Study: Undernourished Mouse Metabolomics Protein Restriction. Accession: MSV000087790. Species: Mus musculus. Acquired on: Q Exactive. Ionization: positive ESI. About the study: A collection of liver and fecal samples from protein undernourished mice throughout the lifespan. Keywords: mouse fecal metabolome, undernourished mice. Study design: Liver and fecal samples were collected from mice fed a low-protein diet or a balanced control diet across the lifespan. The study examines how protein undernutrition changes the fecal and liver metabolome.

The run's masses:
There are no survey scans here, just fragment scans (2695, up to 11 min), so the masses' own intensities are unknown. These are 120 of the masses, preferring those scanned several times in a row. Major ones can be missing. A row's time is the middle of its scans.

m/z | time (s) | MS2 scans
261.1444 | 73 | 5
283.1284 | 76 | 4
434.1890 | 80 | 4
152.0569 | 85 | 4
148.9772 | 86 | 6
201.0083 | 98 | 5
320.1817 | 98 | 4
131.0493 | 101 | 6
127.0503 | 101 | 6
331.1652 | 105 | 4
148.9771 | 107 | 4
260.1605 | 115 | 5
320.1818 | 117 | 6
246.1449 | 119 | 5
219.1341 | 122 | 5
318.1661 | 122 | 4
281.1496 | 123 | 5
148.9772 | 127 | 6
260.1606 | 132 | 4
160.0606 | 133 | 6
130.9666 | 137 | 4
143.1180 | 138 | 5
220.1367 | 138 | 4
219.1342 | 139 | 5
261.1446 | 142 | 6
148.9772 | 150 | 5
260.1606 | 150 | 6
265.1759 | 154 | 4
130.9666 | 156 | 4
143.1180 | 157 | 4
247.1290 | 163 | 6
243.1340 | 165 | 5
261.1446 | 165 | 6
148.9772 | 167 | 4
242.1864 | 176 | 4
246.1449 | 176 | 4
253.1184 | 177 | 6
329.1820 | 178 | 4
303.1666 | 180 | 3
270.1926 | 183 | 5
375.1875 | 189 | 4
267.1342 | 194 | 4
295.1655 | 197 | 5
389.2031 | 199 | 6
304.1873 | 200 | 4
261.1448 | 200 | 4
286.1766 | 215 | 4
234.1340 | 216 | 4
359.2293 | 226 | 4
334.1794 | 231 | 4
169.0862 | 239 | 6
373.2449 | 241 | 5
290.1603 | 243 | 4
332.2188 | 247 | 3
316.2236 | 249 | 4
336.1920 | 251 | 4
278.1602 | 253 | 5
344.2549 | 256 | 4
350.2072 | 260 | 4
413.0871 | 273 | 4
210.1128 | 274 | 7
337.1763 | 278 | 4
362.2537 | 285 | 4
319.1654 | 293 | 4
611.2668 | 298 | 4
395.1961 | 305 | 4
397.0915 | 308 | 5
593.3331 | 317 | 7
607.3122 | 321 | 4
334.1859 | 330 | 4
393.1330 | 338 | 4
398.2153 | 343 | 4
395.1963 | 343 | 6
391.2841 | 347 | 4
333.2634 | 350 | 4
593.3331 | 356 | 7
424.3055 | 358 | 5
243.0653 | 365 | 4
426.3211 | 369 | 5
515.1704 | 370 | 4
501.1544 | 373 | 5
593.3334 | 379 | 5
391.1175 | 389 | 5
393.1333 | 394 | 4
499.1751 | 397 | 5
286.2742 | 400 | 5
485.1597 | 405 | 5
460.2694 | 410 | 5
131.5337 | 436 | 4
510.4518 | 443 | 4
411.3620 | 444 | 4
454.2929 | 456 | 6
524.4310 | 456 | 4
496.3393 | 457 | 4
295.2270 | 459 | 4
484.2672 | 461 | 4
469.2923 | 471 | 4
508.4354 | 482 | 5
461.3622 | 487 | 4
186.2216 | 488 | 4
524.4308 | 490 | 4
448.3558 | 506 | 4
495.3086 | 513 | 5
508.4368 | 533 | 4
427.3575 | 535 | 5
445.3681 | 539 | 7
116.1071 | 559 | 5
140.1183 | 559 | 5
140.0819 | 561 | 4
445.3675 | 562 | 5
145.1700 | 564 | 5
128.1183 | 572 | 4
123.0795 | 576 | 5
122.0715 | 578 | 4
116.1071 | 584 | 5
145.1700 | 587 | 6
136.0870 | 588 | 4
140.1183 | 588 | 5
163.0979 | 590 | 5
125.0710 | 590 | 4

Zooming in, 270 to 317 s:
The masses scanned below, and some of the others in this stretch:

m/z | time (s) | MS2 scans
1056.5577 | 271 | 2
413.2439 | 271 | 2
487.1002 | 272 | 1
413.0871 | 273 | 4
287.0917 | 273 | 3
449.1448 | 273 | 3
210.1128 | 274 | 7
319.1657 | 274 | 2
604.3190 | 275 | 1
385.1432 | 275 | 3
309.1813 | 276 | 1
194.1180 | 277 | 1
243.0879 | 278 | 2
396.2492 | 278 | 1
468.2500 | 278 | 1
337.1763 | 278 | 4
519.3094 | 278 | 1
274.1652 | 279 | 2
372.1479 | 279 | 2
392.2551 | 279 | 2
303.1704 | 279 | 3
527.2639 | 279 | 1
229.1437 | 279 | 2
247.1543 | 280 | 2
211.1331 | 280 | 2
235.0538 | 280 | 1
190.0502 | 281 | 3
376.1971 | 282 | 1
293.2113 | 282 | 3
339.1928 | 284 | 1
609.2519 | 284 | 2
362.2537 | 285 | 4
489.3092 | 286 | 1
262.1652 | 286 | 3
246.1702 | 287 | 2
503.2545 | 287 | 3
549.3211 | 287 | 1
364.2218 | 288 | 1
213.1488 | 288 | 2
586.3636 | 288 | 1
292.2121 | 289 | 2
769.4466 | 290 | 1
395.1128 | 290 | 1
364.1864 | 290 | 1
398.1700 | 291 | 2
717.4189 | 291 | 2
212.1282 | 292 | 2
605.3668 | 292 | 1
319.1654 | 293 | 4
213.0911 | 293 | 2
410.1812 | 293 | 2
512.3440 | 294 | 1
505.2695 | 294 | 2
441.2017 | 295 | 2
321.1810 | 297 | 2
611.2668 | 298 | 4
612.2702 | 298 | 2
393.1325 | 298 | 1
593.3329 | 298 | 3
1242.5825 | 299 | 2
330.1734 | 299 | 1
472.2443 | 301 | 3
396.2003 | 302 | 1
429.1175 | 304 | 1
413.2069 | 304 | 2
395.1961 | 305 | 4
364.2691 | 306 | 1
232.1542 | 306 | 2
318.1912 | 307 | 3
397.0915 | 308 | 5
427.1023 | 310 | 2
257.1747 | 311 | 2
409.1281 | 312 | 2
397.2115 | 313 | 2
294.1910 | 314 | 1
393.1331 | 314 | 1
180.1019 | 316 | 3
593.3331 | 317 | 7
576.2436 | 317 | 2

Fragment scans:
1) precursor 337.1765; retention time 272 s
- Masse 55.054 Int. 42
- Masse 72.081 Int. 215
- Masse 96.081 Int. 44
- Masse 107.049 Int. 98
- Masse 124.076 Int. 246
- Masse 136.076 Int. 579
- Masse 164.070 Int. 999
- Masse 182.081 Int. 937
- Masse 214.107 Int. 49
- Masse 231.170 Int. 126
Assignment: Tentative composition C17H25N2O5+. Another ion of the same compound would help confirm this.
Assigned peaks: 55.054 C4H7+; 72.081 C4H10N+; 96.081 C6H10N+; 107.049 C7H7O+; 124.076 C7H10NO+; 136.076 C8H10NO+; 164.070 C9H10NO2+; 182.081 C9H12NO3+; 214.107 C10H16NO4+

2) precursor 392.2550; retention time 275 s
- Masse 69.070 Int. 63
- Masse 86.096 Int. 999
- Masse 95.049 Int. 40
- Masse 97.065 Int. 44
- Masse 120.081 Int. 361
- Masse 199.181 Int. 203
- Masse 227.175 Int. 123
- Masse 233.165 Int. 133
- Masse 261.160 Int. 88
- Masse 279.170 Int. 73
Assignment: Tentatively Leu-Leu-Phe, CC(C)CC(N)C(=O)NC(CC(C)C)C(=O)NC(Cc1ccccc1)C(=O)O or a related isomer (C21H33N3O4, [M+H]+). Class: Polypeptides. A better scan would help confirm this.
Assigned peaks: 69.070 C5H9+; 86.096 C5H12N+; 95.049 C6H7O+; 97.065 C6H9O+; 120.081 C8H10N+; 199.181 C11H23N2O+; 227.175 C12H23N2O2+; 233.165 C14H21N2O+; 261.160 C15H21N2O2+; 279.170 C15H23N2O3+
Candidates for C21H33N3O4 [M+H]+, with the chance of each: Leu-Leu-Phe, CC(C)CC(N)C(=O)NC(CC(C)C)C(=O)NC(Cc1ccccc1)C(=O)O: 19%; Ile-Leu-Phe, CCC(C)C(N)C(=O)NC(CC(C)C)C(=O)NC(Cc1ccccc1)C(=O)O: 5%; Leu-Ile-Phe, CCC(C)C(NC(=O)C(N)CC(C)C)C(=O)NC(Cc1ccccc1)C(=O)O: 4%; Ile-Ile-Phe, CCC(C)C(N)C(=O)NC(C(=O)NC(Cc1ccccc1)C(=O)O)C(C)CC: 3%; something else: 69%

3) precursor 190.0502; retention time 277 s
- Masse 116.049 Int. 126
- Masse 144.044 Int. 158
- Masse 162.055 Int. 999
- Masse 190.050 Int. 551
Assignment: Likely Kynurenic acid, O=C(O)c1cc(=O)c2ccccc2[nH]1 (C10H7NO3, [M+H]+).
Assigned peaks: 116.049 C8H6N+ loss of C2H2O3; 144.044 C9H6NO+ loss of CH2O2; 162.055 C9H8NO2+ loss of CO; 190.050 C10H8NO3+ precursor
Candidates for C10H7NO3 [M+H]+, with the chance of each: Kynurenic acid, O=C(O)c1cc(=O)c2ccccc2[nH]1: 79%; 8-hydroxy-2-quinolinecarboxylic acid, O=C(O)c1ccc2cccc(O)c2n1: 5%; something else: 16%

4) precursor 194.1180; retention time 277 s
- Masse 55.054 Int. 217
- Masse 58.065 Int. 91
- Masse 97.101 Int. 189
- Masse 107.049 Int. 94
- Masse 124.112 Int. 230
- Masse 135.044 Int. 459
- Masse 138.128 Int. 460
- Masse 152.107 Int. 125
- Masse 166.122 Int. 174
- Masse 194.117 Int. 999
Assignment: Composition C11H16NO2+; not identified further.
Assigned peaks: 55.054 C4H7+; 58.065 C3H8N+; 97.101 C7H13+ loss of C4H3NO2; 107.049 C7H7O+ loss of C4H9NO; 124.112 C8H14N+ loss of C3H2O2; 135.044 C8H7O2+ loss of C3H9N; 138.128 C9H16N+ loss of C2O2; 152.107 C9H14NO+ loss of C2H2O; 166.122 C10H16NO+ loss of CO; 194.117 C11H16NO2+ precursor

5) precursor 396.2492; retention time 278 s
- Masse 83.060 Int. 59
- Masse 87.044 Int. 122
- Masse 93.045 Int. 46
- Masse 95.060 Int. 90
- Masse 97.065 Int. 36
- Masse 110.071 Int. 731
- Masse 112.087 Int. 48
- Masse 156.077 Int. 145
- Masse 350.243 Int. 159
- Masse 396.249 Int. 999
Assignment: C20H34N3O5+; most likely C20H33N3O5 as [M+H]+. No structure assigned.
Assigned peaks: 83.060 C4H7N2+; 87.044 C4H7O2+; 93.045 C5H5N2+; 95.060 C5H7N2+; 97.065 C6H9O+; 110.071 C5H8N3+; 112.087 C5H10N3+; 156.077 C6H10N3O2+; 350.243 C19H32N3O3+ loss of CH2O2; 396.249 C20H34N3O5+ precursor
Candidates for C20H33N3O5 [M+H]+, with the chance of each: O=C(O)CCCCCCCCCCCCC(=O)NC(Cc1cnc[nH]1)C(=O)O (in silico): 20%; something else: 80%

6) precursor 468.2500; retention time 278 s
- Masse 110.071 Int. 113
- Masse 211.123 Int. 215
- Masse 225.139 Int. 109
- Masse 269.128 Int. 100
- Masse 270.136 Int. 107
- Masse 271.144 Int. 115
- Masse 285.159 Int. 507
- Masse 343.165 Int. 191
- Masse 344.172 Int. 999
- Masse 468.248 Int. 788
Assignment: Tentative composition C26H34N3O5+. This spectrum alone may not be enough to confirm it.
Assigned peaks: 110.071 C5H8N3+; 211.123 C14H15N2+; 225.139 C15H17N2+; 269.128 C16H17N2O2+; 270.136 C16H18N2O2+•; 271.144 C16H19N2O2+; 285.159 C17H21N2O2+; 343.165 C19H23N2O4+; 344.172 C19H24N2O4+•; 468.248 C26H34N3O5+ precursor

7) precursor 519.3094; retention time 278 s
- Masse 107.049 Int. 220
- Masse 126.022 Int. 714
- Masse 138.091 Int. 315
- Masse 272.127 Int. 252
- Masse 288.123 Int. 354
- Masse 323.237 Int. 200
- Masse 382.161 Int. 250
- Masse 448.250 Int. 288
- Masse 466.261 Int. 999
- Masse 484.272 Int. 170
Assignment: Tentatively CC(CC(=O)NCCS(=O)(=O)O)C1CCC2C3C(O)CC4CC(O)CCC4(C)C3CC(O)C12C or a related isomer (C25H43NO7S, [M+NH4]+). Class: Steroids and steroid derivatives.
Assigned peaks: 107.049 C7H7O+; 126.022 C2H8NO3S+; 138.091 C8H12NO+; 272.127 C16H18NO3+; 448.250 C25H38NO4S+; 466.261 C25H40NO5S+ loss of 2 H2O + NH3; 484.272 C25H42NO6S+ loss of H2O + NH3
Candidates for C25H43NO7S [M+NH4]+, with the chance of each: CC(CC(=O)NCCS(=O)(=O)O)C1CCC2C3C(O)CC4CC(O)CCC4(C)C3CC(O)C12C: 6%; CC(CC(=O)NCCS(=O)(=O)O)C1CCC2C3C(O)C(O)C4CC(O)CCC4(C)C3CCC12C (in silico): 5%; something else: 89%

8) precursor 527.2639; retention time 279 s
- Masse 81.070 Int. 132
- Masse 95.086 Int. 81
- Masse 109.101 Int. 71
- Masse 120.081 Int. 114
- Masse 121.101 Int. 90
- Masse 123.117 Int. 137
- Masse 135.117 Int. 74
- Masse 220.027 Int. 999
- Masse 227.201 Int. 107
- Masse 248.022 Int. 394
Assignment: By mass alone: 135.117 C10H15+, 123.117 C9H15+, 121.101 C9H13+, 120.081 C8H10N+, 109.101 C8H13+, 95.086 C7H11+, 81.070 C6H9+. Formula: undetermined. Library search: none.

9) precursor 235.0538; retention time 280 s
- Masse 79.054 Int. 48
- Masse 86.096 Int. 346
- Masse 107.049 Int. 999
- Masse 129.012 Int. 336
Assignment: Tentative composition C11H11N2O2S+.
Assigned peaks: 79.054 C6H7+; 107.049 C7H7O+; 129.012 C4H5N2OS+

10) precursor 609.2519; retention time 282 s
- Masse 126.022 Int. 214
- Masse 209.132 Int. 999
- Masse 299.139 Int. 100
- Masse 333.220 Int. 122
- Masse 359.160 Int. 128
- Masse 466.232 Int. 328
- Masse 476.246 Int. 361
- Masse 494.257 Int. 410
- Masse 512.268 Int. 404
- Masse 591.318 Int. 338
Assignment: Tentative composition C26H45N2O10S2+. A better scan would help confirm this.
Assigned peaks: 126.022 C2H8NO3S+; 299.139 C17H19N2O3+; 512.268 C26H42NO7S+ loss of H3NO3S
Candidates for C26H41NO10S2 [M+NH4]+, with the chance of each: CC(CCC(=O)NCCS(=O)(=O)O)C1CCC2C3C(=O)CC4CC(=O)CCC4(C)C3CC(OS(=O)(=O)O)C12C (in silico): 7%; CC(CCC(=O)NCCS(=O)(=O)O)C1CCC2C3C(OS(=O)(=O)O)CC4=CC(=O)CCC4(C)C3CC(O)C12C (in silico): 3%; something else: 90%

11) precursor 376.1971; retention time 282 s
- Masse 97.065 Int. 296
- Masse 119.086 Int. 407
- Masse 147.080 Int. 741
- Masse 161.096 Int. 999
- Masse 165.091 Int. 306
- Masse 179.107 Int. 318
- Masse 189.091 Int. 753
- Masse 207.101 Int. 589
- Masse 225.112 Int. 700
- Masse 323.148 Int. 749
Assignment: Tentative composition C17H30NO8+.
Assigned peaks: 97.065 C6H9O+; 119.086 C9H11+; 147.080 C10H11O+; 161.096 C11H13O+; 165.091 C10H13O2+; 179.107 C11H15O2+; 189.091 C12H13O2+; 225.112 C12H17O4+; 323.148 C17H23O6+ loss of 2 H2O + NH3

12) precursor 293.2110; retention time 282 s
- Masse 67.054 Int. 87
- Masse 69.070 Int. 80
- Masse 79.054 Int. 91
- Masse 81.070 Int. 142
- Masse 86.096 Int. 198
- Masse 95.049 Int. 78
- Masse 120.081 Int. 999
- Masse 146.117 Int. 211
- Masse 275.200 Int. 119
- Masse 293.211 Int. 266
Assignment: Losses from the precursor: H2O to 275.200. By mass alone: 86.096 C5H12N+, 81.070 C6H9+, 79.054 C6H7+, 69.070 C5H9+, 67.054 C5H7+. Formula: undetermined. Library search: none.

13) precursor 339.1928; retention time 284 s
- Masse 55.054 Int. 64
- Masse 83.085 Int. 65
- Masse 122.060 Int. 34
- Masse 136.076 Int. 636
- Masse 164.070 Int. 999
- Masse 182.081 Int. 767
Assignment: By mass alone: 136.076 C8H10NO+, 83.085 C6H11+, 55.054 C4H7+. Formula: undetermined. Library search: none.

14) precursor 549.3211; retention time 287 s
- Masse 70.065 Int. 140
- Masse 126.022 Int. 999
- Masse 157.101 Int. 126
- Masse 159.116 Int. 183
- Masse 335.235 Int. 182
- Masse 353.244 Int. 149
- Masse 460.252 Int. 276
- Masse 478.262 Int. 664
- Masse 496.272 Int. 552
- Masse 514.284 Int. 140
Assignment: C26H49N2O8S+; most likely C26H45NO8S as [M+NH4]+. No structure assigned.
Assigned peaks: 70.065 C4H8N+; 126.022 C2H8NO3S+; 157.101 C12H13+; 159.116 C12H15+; 353.244 C19H33N2O4+; 460.252 C26H38NO4S+; 478.262 C26H40NO5S+; 496.272 C26H42NO6S+ loss of 2 H2O + NH3; 514.284 C26H44NO7S+ loss of H2O + NH3
Candidates for C26H45NO8S [M+NH4]+, with the chance of each: CC(CCC(=O)NCCS(=O)(=O)O)C1CCC2(O)C3C(O)CC4CC(O)CC(O)C4(C)C3CCC12C: 7%; CC(CCC(=O)NCCS(=O)(=O)O)C1CCC2C3C(O)CC4C(O)C(O)CCC4(C)C3CC(O)C12C: 4%; something else: 89%

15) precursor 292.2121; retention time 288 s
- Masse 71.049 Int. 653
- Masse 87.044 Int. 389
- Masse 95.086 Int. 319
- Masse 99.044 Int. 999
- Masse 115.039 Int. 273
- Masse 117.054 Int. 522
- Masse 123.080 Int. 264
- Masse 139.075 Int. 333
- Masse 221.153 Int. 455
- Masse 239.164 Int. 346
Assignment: A weak lead: FA 14:1;O3, C14H26O5, [M+NH4]+.
Assigned peaks: 71.049 C4H7O+; 87.044 C4H7O2+; 95.086 C7H11+; 99.044 C5H7O2+; 115.039 C5H7O3+; 117.054 C5H9O3+; 123.080 C8H11O+; 139.075 C8H11O2+; 221.153 C14H21O2+; 239.164 C14H23O3+ loss of 2 H2O + NH3

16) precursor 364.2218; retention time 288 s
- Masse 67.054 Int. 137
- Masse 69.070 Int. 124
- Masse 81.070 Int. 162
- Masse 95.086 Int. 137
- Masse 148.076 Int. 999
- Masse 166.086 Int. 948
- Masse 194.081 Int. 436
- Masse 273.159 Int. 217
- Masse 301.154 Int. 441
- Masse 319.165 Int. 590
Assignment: Losses from the precursor: C2H7N to 319.165, C3H9NO2 to 273.159. By mass alone: 95.086 C7H11+, 81.070 C6H9+, 69.070 C5H9+, 67.054 C5H7+. Ranked ion formulas (unconfirmed): C19H30N3O4+, score 0.09. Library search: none.

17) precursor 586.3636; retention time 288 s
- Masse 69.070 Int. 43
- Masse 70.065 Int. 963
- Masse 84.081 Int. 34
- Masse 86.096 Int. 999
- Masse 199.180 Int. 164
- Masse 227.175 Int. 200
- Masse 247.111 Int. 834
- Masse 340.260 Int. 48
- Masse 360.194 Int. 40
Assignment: C28H52N5O6S+; most likely C28H51N5O6S as [M+H]+. No structure assigned. Class: Polypeptides.
Assigned peaks: 69.070 C5H9+; 70.065 C4H8N+; 86.096 C5H12N+; 199.180 C11H23N2O+; 227.175 C12H23N2O2+; 340.260 C18H34N3O3+

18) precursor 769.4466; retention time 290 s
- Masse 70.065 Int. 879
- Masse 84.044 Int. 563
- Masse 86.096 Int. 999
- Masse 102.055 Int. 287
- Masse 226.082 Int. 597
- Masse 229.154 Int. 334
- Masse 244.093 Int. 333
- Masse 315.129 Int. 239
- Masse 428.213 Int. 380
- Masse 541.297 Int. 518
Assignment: By mass alone: 102.055 C4H8NO2+, 86.096 C5H12N+, 84.044 C4H6NO+, 70.065 C4H8N+. Formula: undetermined. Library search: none.

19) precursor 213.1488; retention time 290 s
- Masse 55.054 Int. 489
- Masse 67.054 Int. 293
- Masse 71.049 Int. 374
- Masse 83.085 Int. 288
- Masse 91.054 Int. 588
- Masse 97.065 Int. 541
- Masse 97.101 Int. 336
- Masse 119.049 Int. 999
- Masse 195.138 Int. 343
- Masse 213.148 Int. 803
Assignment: Composition C12H21O3+; not identified further.
Assigned peaks: 55.054 C4H7+; 67.054 C5H7+; 71.049 C4H7O+; 83.085 C6H11+; 91.054 C7H7+; 97.065 C6H9O+; 97.101 C7H13+; 195.138 C12H19O2+ loss of H2O; 213.148 C12H21O3+ precursor

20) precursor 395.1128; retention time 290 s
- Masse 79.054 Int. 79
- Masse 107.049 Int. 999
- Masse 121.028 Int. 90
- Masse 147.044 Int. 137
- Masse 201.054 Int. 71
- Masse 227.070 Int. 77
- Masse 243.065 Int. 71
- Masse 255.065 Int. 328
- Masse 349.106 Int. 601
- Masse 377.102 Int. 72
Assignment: Composition C22H19O7+; not identified further.
Assigned peaks: 79.054 C6H7+; 107.049 C7H7O+; 121.028 C7H5O2+; 147.044 C9H7O2+; 201.054 C12H9O3+; 227.070 C14H11O3+; 243.065 C14H11O4+; 255.065 C15H11O4+; 349.106 C21H17O5+ loss of CH2O2; 377.102 C22H17O6+ loss of H2O

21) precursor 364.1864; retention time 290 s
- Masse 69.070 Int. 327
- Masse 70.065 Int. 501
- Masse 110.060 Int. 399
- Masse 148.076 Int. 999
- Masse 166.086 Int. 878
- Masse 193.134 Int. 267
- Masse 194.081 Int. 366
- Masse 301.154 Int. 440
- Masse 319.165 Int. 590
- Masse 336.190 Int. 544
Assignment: Losses from the precursor: CO to 336.190, CH3NO to 319.165. Ranked ion formulas (unconfirmed): C18H26N3O5+, score 0.51. If right, neutral C18H25N3O5, [M+H]+. Assuming C18H26N3O5+: assigned product ions: 336.190 C17H26N3O4+, 319.165 C17H23N2O4+, 301.154 C17H21N2O3+, 194.081 C10H12NO3+, 193.134 C11H17N2O+, 166.086 C9H12NO2+, 148.076 C9H10NO+, 110.060 C6H8NO+, 70.065 C4H8N+, 69.070 C5H9+. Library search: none.

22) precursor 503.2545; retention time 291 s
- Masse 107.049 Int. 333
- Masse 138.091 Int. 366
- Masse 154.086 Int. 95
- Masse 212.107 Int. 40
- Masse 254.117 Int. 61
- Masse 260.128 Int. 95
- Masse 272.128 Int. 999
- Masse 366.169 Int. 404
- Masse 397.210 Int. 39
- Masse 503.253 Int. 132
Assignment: Tentative composition C30H35N2O5+.
Assigned peaks: 107.049 C7H7O+; 138.091 C8H12NO+; 154.086 C8H12NO2+; 212.107 C14H14NO+; 254.117 C16H16NO2+; 260.128 C15H18NO3+; 272.128 C16H18NO3+; 366.169 C22H24NO4+; 503.253 C30H35N2O5+ precursor

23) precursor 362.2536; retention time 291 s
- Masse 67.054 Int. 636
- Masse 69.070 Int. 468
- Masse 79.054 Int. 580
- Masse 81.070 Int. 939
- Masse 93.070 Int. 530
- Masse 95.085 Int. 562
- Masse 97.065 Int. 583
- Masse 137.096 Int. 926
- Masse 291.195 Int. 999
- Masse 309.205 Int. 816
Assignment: C18H36NO6+; most likely C18H32O6 as [M+NH4]+. No structure assigned.
Assigned peaks: 67.054 C5H7+; 69.070 C5H9+; 79.054 C6H7+; 81.070 C6H9+; 93.070 C7H9+; 95.085 C7H11+; 97.065 C6H9O+; 137.096 C9H13O+; 291.195 C18H27O3+; 309.205 C18H29O4+ loss of 2 H2O + NH3
Candidates for C18H32O6 [M+NH4]+, with the chance of each: delta14-10-PhytoF, CCC(O)C=CC1OC(C(O)CCCCCCCC(=O)O)CC1O: 12%; delta14-9-PhytoF, CCC(O)C=CC(O)C1CC(O)C(CCCCCCCC(=O)O)O1: 6%; FA 18:2+4O, CCC(O)C1CC(O)C(C=CC(O)CCCCCCCC(=O)O)O1: 6%; delta10-13-PhytoF, CCC1OC(C(O)C=CC(O)CCCCCCCC(=O)O)CC1O: 5%; something else: 71%

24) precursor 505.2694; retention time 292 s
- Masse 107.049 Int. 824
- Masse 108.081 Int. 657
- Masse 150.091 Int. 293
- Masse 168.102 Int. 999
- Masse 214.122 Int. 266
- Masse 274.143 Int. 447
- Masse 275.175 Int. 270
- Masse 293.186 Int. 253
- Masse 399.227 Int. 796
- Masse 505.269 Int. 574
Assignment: Tentative composition C30H37N2O5+.
Assigned peaks: 107.049 C7H7O+; 108.081 C7H10N+; 150.091 C9H12NO+; 168.102 C9H14NO2+; 214.122 C14H16NO+; 274.143 C16H20NO3+; 275.175 C16H23N2O2+; 293.186 C16H25N2O3+; 399.227 C23H31N2O4+; 505.269 C30H37N2O5+ precursor

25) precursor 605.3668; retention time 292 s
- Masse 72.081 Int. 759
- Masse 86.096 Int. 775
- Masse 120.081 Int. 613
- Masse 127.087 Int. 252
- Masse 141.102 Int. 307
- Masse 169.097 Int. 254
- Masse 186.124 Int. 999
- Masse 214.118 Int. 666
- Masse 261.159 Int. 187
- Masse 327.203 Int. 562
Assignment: C30H49N6O7+; most likely C30H48N6O7 as [M+H]+. No structure assigned.
Assigned peaks: 72.081 C4H10N+; 86.096 C5H12N+; 120.081 C8H10N+; 127.087 C6H11N2O+; 141.102 C7H13N2O+; 169.097 C8H13N2O2+; 186.124 C8H16N3O2+; 214.118 C9H16N3O3+; 261.159 C15H21N2O2+; 327.203 C15H27N4O4+

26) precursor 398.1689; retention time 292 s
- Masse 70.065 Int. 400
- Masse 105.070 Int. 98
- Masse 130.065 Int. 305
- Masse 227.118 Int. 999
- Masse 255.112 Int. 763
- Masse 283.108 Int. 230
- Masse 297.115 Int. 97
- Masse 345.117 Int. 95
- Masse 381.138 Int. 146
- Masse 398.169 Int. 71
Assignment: C21H24N3O5+; most likely C21H23N3O5 as [M+H]+. No structure assigned.
Assigned peaks: 70.065 C4H8N+; 105.070 C8H9+; 130.065 C9H8N+; 227.118 C14H15N2O+; 255.112 C15H15N2O2+; 283.108 C16H15N2O3+; 398.169 C21H24N3O5+ precursor

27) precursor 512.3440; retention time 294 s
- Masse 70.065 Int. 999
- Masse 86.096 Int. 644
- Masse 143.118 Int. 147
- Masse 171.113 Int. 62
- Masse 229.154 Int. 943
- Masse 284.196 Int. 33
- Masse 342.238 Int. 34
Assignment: C25H46N5O6+; most likely C25H45N5O6 as [M+H]+. No structure assigned.
Assigned peaks: 70.065 C4H8N+; 86.096 C5H12N+; 143.118 C7H15N2O+; 171.113 C8H15N2O2+; 229.154 C11H21N2O3+

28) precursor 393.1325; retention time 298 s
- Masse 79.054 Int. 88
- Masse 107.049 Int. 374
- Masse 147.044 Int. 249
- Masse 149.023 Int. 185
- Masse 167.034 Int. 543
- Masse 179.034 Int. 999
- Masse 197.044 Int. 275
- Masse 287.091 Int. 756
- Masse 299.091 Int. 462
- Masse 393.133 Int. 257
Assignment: C23H21O6+; most likely C23H20O6 as [M+H]+. No structure assigned. Class: Diarylheptanoids.
Assigned peaks: 79.054 C6H7+; 107.049 C7H7O+; 147.044 C9H7O2+; 149.023 C8H5O3+; 167.034 C8H7O4+; 179.034 C9H7O4+; 197.044 C9H9O5+; 287.091 C16H15O5+; 299.091 C17H15O5+ loss of C6H6O; 393.133 C23H21O6+ precursor
Candidates for C23H20O6 [M+H]+, with the chance of each: COc1cc(O)c(Cc2ccccc2O)c(O)c1C(=O)C=Cc1ccc(O)cc1: 17%; methylphelligrin A, COc1cc2c(c(O)c1Cc1ccccc1O)C(=O)CC(c1ccc(O)cc1)O2: 14%; Methylphelligrin B, COc1cc(O)c2c(c1Cc1ccccc1O)OC(c1ccc(O)cc1)CC2=O: 11%; COc1cc(O)c(Cc2ccccc2O)c2c1C(=O)CC(c1ccc(O)cc1)O2 (in silico): 10%; something else: 48%

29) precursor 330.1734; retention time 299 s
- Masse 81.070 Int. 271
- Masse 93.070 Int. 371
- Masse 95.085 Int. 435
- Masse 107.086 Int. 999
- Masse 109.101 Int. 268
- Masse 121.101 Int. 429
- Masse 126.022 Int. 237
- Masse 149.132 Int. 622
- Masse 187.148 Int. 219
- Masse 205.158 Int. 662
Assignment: Level 4: C16H27NO4S | [M+H]+.
Assigned peaks: 81.070 C6H9+; 93.070 C7H9+; 95.085 C7H11+; 107.086 C8H11+; 109.101 C8H13+; 121.101 C9H13+; 126.022 C2H8NO3S+; 149.132 C11H17+; 187.148 C14H19+; 205.158 C14H21O+

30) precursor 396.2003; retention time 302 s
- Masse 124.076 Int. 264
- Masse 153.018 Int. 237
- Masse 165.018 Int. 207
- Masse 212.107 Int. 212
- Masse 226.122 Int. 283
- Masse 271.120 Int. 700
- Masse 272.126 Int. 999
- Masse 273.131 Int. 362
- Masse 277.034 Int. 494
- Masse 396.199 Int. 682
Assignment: By mass alone: 124.076 C7H10NO+. Formula: undetermined. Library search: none.

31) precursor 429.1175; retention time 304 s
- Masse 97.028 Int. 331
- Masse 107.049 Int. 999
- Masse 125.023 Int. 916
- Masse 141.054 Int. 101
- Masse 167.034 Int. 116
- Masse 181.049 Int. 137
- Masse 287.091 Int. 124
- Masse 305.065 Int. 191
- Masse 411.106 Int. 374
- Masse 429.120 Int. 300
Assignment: Tentative composition C22H21O9+.
Assigned peaks: 97.028 C5H5O2+; 107.049 C7H7O+; 125.023 C6H5O3+; 141.054 C7H9O3+; 167.034 C8H7O4+; 181.049 C9H9O4+; 287.091 C16H15O5+; 305.065 C15H13O7+; 411.106 C22H19O8+ loss of H2O; 429.120 C22H21O9+ precursor

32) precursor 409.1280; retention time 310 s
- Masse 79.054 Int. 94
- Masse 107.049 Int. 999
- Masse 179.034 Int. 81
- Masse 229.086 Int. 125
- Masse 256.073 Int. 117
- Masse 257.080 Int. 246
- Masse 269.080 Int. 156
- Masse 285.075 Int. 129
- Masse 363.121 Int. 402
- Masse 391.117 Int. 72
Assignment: C23H21O7+; most likely C23H20O7 as [M+H]+. No structure assigned.
Assigned peaks: 79.054 C6H7+; 107.049 C7H7O+; 179.034 C9H7O4+; 229.086 C14H13O3+; 256.073 C15H12O4+•; 257.080 C15H13O4+; 269.080 C16H13O4+; 285.075 C16H13O5+; 363.121 C22H19O5+ loss of CH2O2; 391.117 C23H19O6+ loss of H2O

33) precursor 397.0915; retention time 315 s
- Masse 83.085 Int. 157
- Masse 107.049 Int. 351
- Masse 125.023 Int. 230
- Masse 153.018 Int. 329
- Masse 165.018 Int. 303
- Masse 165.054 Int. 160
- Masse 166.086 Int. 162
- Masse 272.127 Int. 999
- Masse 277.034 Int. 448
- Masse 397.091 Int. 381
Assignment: By mass alone: 125.023 C6H5O3+, 83.085 C6H11+. Formula: undetermined. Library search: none.

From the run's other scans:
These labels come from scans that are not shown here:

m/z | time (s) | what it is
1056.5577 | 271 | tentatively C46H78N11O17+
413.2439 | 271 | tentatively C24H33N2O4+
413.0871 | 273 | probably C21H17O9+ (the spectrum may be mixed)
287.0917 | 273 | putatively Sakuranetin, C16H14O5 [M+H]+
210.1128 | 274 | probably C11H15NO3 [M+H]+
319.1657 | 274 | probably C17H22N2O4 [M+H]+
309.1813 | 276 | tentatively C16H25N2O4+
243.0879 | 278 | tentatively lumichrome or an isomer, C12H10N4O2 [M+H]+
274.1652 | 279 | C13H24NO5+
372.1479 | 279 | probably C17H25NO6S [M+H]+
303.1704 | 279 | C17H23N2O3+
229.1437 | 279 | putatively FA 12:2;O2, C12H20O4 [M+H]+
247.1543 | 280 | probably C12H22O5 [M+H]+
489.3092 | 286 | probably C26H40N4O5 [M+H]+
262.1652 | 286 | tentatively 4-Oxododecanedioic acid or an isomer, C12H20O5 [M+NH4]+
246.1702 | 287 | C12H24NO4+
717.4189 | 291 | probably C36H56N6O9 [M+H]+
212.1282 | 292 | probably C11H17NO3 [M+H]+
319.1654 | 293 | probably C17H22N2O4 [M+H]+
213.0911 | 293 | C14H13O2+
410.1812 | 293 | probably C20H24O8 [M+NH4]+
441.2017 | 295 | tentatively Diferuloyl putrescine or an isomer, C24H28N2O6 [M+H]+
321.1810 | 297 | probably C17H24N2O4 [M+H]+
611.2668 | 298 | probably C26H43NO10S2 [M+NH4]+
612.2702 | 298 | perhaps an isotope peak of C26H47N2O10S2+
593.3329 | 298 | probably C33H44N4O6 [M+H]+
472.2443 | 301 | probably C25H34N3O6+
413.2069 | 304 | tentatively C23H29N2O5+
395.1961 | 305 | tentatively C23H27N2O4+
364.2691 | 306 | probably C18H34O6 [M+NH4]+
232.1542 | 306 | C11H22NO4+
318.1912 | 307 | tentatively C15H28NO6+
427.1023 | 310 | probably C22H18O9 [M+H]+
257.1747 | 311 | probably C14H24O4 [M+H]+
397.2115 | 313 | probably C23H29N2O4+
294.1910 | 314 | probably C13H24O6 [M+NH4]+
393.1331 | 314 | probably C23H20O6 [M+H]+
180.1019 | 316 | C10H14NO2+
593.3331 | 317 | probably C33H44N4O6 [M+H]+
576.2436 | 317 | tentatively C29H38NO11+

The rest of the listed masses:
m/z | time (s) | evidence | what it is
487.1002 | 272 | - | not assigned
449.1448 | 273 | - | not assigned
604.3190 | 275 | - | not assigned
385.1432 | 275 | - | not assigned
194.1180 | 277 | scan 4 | C11H16NO2+
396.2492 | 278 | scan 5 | probably C20H33N3O5 [M+H]+
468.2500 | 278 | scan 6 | tentatively C26H34N3O5+
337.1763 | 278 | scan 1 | tentatively C17H25N2O5+
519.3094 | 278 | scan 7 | tentatively CC(CC(=O)NCCS(=O)(=O)O)C1CCC2C3C(O)CC4CC(O)CCC4(C)C3CC(O)C12C or an isomer, C25H43NO7S [M+NH4]+
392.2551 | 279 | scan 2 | tentatively Leu-Leu-Phe or an isomer, C21H33N3O4 [M+H]+
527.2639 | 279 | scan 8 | not assigned
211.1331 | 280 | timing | probably [M+H-H2O]+ of the molecule that gives 229.1437 (putatively FA 12:2;O2)
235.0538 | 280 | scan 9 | tentatively C11H11N2O2S+
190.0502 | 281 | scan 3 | likely Kynurenic acid, C10H7NO3 [M+H]+
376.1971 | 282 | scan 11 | tentatively C17H30NO8+
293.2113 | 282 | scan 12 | not assigned
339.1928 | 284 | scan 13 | not assigned
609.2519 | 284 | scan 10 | tentatively C26H45N2O10S2+
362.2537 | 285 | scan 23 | probably C18H32O6 [M+NH4]+
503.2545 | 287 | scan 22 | tentatively C30H35N2O5+
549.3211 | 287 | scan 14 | probably C26H45NO8S [M+NH4]+
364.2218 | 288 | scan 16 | not assigned
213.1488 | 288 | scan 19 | C12H21O3+
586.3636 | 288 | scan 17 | probably C28H51N5O6S [M+H]+
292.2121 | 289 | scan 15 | tentatively FA 14:1;O3, C14H26O5 [M+NH4]+
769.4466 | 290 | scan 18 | not assigned
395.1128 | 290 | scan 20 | C22H19O7+
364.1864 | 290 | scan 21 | not assigned
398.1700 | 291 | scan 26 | probably C21H23N3O5 [M+H]+
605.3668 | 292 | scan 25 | probably C30H48N6O7 [M+H]+
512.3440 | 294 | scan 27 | probably C25H45N5O6 [M+H]+
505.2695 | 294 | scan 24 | tentatively C30H37N2O5+
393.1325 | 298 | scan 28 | probably C23H20O6 [M+H]+
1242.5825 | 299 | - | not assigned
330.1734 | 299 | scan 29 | probably C16H27NO4S [M+H]+
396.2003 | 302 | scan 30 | not assigned
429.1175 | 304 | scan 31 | tentatively C22H21O9+
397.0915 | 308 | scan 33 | not assigned
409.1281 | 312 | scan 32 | probably C23H20O7 [M+H]+

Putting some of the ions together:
- At 279 s, 2 masses probably come from one molecule, putatively FA 12:2;O2 (C12H20O4): 229.1437 [M+H]+ and 211.1331 [M+H-H2O]+.